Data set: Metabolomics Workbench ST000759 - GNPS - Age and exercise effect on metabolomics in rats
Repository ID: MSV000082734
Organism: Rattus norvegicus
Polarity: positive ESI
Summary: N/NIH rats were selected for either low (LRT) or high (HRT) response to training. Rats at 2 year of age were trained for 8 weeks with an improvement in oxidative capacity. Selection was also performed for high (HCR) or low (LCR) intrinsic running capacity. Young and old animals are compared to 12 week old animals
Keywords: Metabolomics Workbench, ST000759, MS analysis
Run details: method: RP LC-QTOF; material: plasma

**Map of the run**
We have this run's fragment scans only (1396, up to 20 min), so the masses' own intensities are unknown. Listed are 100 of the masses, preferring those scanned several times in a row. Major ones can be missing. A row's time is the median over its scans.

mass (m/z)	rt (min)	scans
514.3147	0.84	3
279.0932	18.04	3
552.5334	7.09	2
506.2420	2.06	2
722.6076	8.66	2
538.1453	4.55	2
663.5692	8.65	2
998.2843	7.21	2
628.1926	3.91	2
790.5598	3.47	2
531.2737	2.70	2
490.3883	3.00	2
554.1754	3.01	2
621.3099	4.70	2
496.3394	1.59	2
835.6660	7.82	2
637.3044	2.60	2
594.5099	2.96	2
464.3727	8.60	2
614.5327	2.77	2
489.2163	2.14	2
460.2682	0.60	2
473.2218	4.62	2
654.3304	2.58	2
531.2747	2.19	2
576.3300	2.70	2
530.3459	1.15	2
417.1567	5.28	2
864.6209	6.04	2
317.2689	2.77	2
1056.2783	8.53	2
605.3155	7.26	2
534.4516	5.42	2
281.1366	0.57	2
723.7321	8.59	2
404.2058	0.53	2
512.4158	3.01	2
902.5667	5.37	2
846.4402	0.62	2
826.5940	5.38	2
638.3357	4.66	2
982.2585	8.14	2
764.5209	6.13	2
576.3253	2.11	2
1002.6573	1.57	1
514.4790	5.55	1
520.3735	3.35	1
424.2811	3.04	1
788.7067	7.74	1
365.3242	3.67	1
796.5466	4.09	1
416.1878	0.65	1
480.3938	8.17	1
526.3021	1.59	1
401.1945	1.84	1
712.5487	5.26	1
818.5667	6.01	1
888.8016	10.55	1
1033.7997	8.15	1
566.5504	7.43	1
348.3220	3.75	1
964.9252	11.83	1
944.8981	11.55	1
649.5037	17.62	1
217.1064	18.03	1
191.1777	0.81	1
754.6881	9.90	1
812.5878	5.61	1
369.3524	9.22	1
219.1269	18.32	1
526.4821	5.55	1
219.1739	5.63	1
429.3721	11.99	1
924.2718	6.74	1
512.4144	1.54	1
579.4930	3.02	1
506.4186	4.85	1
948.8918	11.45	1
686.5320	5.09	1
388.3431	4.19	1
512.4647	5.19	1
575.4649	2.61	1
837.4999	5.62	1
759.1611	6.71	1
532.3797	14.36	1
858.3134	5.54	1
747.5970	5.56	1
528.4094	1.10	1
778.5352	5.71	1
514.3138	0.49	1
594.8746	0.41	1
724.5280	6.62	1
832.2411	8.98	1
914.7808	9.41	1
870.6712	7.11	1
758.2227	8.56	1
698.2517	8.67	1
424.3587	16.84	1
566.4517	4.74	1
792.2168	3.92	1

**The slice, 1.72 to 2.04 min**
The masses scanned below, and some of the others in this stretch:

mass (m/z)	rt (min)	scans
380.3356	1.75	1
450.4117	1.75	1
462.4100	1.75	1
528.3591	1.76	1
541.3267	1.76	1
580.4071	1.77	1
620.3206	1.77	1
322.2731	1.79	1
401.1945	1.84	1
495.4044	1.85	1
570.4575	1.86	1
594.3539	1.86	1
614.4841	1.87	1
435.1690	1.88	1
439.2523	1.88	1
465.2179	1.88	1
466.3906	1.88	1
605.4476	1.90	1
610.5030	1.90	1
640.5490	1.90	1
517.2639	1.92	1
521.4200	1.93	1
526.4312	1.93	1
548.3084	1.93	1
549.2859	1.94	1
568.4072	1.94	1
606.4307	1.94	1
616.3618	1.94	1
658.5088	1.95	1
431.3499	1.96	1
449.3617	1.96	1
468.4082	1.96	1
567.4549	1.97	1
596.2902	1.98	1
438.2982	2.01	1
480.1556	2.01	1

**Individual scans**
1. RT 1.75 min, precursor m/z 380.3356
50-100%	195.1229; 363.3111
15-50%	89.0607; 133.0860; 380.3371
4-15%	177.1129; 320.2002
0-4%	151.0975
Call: Likely 3,6,9,12-Tetraoxatetracosan-1-ol, CCCCCCCCCCCCOCCOCCOCCOCCO or a close isomer (C20H42O5, [M+NH4]+). Confidence 0.79. Class: Organooxygen compounds.
Peaks:
- 380.3371 C20H46NO5+ precursor
- 363.3111 C20H43O5+ (NH3 lost)
- 195.1229 C8H19O5+ (C12H27N lost)

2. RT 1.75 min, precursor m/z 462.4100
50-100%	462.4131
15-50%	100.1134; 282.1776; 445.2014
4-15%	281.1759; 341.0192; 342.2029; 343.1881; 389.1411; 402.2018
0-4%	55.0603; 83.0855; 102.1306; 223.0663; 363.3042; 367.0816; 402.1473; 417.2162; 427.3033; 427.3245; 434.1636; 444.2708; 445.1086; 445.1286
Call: By mass alone: 100.1134 C6H14N+, 83.0855 C6H11+.

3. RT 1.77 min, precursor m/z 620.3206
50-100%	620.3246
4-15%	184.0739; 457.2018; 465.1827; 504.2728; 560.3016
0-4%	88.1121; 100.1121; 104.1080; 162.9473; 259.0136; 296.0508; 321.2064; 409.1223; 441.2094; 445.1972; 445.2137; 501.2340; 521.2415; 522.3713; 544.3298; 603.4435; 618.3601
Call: Precursor loses C2H4O2 to 560.3016. By mass alone: 104.1080 C5H14NO+, 88.1121 C5H14N+. Often a marker: 104.1080 (choline); isomers are possible.

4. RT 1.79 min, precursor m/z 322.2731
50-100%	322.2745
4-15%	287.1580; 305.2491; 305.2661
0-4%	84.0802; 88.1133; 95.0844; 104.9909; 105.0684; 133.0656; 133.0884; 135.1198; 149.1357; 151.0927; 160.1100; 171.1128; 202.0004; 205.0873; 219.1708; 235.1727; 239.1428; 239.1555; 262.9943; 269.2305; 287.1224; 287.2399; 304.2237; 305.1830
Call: Composition C20H36NO2+; not identified further.

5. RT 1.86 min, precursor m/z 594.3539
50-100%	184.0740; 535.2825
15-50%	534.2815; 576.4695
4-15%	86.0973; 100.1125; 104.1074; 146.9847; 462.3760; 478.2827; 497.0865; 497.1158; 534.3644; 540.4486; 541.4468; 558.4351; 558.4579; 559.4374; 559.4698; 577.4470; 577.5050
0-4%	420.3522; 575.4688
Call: Tentative composition C30H54NNaO7P+. Confidence 0.79. Class: Glycerophospholipids.
Peaks:
- 535.2825 C27H45NaO7P+ (C3H9N lost)
- 146.9847 C4H4O4P+
- 104.1074 C5H14NO+
- 100.1125 C6H14N+
- 86.0973 C5H12N+

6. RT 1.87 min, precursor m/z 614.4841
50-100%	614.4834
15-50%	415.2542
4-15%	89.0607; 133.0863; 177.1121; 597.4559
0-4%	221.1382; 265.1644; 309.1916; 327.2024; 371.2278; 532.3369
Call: Likely formula C31H64O10 ([M+NH4]+, ion C31H68NO10+). Confidence 0.85.
Peaks:
- 614.4834 C31H68NO10+ precursor
- 597.4559 C31H65O10+ (NH3 lost)
- 415.2542 C18H39O10+ (C13H29N lost)
- 371.2278 C16H35O9+
- 327.2024 C14H31O8+
- 221.1382 C10H21O5+
- 177.1121 C8H17O4+
- 133.0863 C6H13O3+
- 89.0607 C4H9O2+
Candidates for C31H64O10 [M+NH4]+, with the chance of each:
- CCCCCCCCCCCCCOCCOCCOCCOCCOCCOCCOCCOCCOCCO, p=0.05
- CCCCCCCC(CCCCC)OCCOCCOCCOCCOCCOCCOCCOCCOCCO, p=0.05
- CCCCCCCCCCCC(C)OCCOCCOCCOCCOCCOCCOCCOCCOCCO (in silico), p=0.03
- not listed, p=0.87

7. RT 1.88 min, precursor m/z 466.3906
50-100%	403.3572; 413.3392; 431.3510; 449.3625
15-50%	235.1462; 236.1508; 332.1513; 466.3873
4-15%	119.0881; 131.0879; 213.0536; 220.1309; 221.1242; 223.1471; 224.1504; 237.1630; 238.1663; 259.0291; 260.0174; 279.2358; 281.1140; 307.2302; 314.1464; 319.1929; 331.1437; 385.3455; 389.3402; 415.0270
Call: Tentative composition C28H52NO4+. A better scan would help confirm this. Confidence 0.71.
Peaks:
- 466.3873 C28H52NO4+ precursor
- 449.3625 C28H49O4+ (NH3 lost)
- 431.3510 C28H47O3+ (H2O + NH3 lost)
- 403.3572 C27H47O2+ (CH5NO2 lost)
- 389.3402 C26H45O2+ (C2H7NO2 lost)
- 385.3455 C27H45O+
- 237.1630 C18H21+
Candidates for C28H48O4 [M+NH4]+, with the chance of each:
- CC(C)CCCC(C)C1CCC2C(CC(=O)O)C(C3(C)CCC(O)CC3=O)CCC2(C)C1, p=0.07
- octacos-18-ene-2,3,10,16-tetrone, CCCCCCCCCC=CCC(=O)CCCCCC(=O)CCCCCCC(=O)C(C)=O, p=0.04
- not listed, p=0.89

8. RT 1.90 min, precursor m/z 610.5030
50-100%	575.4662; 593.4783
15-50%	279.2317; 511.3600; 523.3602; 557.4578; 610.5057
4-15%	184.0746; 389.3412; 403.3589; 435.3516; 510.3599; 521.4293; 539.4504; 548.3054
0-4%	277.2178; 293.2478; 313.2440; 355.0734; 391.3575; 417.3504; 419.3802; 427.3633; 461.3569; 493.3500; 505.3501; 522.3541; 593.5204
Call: Likely formula C36H64O6 ([M+NH4]+, ion C36H68NO6+). Confidence 0.97.
Peaks:
- 610.5057 C36H68NO6+ precursor
- 593.4783 C36H65O6+ (NH3 lost)
- 575.4662 C36H63O5+ (H2O + NH3 lost)
- 557.4578 C36H61O4+ (2 H2O + NH3 lost)
- 539.4504 C36H59O3+
- 403.3589 C27H47O2+
- 389.3412 C26H45O2+
- 279.2317 C18H31O2+

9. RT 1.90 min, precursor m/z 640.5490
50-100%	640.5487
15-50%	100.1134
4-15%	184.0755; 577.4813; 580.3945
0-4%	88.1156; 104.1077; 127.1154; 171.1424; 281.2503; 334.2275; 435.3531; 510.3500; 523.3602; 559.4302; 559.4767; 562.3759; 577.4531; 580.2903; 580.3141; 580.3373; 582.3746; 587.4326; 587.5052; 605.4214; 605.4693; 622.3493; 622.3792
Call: By mass alone: 104.1077 C5H14NO+, 100.1134 C6H14N+.

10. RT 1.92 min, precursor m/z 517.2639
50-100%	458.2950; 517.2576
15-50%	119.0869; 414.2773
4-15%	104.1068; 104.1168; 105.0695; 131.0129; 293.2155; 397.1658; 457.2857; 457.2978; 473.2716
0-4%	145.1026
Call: By mass alone: 119.0869 C9H11+, 104.1068 C5H14NO+.

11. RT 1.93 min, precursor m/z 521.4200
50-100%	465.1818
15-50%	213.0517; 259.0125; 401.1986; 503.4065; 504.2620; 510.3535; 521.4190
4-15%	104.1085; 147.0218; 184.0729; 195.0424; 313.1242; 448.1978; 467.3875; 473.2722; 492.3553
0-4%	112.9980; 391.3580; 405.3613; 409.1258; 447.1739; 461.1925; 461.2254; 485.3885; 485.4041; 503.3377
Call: Tentative composition C32H57O5+. Some main peaks are unassigned, so the spectrum may be mixed.

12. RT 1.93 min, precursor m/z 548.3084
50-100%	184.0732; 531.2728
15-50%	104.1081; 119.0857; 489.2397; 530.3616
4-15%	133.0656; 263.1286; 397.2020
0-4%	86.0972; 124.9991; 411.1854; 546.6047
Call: By mass alone: 119.0857 C9H11+, 104.1081 C5H14NO+. Often a marker: 104.1081 (choline); isomers are possible.

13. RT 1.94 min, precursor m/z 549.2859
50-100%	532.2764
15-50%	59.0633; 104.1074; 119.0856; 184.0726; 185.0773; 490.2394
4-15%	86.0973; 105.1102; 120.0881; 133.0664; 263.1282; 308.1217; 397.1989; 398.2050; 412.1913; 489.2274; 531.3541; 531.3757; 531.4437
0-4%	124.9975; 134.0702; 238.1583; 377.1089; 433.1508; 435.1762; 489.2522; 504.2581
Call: By mass alone: 119.0856 C9H11+, 104.1074 C5H14NO+, 86.0973 C5H12N+. Often a marker: 104.1074 (choline); isomers are possible.

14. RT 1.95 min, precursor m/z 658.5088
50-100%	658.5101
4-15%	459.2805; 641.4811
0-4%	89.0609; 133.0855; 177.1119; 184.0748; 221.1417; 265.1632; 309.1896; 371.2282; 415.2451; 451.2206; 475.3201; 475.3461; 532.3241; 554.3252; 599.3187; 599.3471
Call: Tentative composition C33H72NO11+. Confidence 0.71.
Peaks:
- 658.5101 C33H72NO11+ precursor
- 641.4811 C33H69O11+ (NH3 lost)
- 459.2805 C20H43O11+ (C13H29N lost)
- 371.2282 C16H35O9+
- 309.1896 C14H29O7+
- 177.1119 C8H17O4+
- 133.0855 C6H13O3+
- 89.0609 C4H9O2+
Candidates for C33H68O11 [M+NH4]+, with the chance of each:
- CCCCCCCCCCCC(C)OCCOCCOCCOCCOCCOCCOCCOCCOCCOCCO, p=0.28
- C13-Alcohol-10-ethoxylate, CCCCCCCCCCCCCOCCOCCOCCOCCOCCOCCOCCOCCOCCOCCO, p=0.10
- not listed, p=0.62

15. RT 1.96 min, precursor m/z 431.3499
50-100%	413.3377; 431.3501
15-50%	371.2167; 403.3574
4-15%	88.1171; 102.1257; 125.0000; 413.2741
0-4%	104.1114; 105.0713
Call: Tentative composition C28H47O3+. Another ion of the same compound would help confirm this.

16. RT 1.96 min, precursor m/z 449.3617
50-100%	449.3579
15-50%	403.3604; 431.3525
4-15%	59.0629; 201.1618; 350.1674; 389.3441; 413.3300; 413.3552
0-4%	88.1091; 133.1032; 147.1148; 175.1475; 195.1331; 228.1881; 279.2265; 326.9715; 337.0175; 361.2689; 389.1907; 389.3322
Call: Precursor loses H2O to 431.3525, C2H4O2 to 389.3441. Ranked ion formulas (unconfirmed): C28H49O4+, score 0.85. The first would be C28H48O4 as [M+H]+. Assuming C28H49O4+: assigned ions: 431.3525 C28H47O3+, 403.3604 C27H47O2+, 389.3441 C26H45O2+, 175.1475 C13H19+.

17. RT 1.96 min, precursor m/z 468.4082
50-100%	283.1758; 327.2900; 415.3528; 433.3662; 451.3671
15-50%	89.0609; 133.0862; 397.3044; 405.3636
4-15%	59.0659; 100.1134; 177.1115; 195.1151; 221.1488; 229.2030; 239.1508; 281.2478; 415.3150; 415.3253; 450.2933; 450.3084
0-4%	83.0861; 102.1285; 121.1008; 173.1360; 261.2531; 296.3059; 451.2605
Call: By mass alone: 100.1134 C6H14N+, 89.0609 C4H9O2+. Often a marker: 89.0609 (polyethylene glycol unit); isomers are possible.

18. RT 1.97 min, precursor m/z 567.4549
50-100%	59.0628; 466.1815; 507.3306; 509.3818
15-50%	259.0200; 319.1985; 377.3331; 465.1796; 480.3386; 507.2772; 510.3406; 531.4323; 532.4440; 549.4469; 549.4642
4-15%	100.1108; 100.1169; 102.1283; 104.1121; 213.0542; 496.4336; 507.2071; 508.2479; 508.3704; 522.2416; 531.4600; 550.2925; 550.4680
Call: Tentative composition C29H63N2O8+. Another ion of the same compound would help confirm this.

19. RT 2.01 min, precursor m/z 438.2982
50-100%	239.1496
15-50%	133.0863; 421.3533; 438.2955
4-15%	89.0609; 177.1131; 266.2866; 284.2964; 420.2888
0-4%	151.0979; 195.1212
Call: Tentative composition C21H45NO6P+.

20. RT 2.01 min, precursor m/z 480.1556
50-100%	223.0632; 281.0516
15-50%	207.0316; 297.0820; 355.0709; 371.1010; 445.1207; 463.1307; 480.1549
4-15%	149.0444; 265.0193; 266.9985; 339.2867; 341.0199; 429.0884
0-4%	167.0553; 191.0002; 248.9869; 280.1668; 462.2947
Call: Precursor loses NH3 to 463.1307, H2O + NH3 to 445.1207.

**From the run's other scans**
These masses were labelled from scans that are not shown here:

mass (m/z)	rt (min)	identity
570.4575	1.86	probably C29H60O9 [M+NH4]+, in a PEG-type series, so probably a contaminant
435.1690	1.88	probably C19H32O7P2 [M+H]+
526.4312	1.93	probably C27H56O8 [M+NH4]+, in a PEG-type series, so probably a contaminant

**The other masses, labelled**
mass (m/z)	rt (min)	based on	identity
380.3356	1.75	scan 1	likely 3,6,9,12-Tetraoxatetracosan-1-ol or an isomer, C20H42O5 [M+NH4]+, usually a lab contaminant
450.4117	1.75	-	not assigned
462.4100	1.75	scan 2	not assigned
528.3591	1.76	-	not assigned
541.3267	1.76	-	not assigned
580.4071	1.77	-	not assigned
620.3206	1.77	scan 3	not assigned
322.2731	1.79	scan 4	probably C20H36NO2+
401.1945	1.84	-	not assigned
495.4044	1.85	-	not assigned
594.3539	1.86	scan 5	tentatively C30H54NNaO7P+
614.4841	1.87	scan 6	probably C31H64O10 [M+NH4]+, in a PEG-type series, so probably a contaminant
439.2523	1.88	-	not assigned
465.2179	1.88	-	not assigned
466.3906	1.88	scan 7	tentatively C28H52NO4+
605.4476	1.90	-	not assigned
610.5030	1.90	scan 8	probably C36H64O6 [M+NH4]+
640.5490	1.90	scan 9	not assigned
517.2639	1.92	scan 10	not assigned
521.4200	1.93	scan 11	tentatively C32H57O5+ (the spectrum may be mixed)
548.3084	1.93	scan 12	not assigned
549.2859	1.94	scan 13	not assigned
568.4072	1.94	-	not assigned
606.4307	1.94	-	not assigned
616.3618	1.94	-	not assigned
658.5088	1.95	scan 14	tentatively C33H72NO11+, in a PEG-type series, so probably a contaminant
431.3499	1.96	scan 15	tentatively C28H47O3+
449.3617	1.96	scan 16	not assigned
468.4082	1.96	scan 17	not assigned
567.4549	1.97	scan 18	tentatively C29H63N2O8+
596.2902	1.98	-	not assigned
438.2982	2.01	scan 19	tentatively C21H45NO6P+
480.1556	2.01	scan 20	not assigned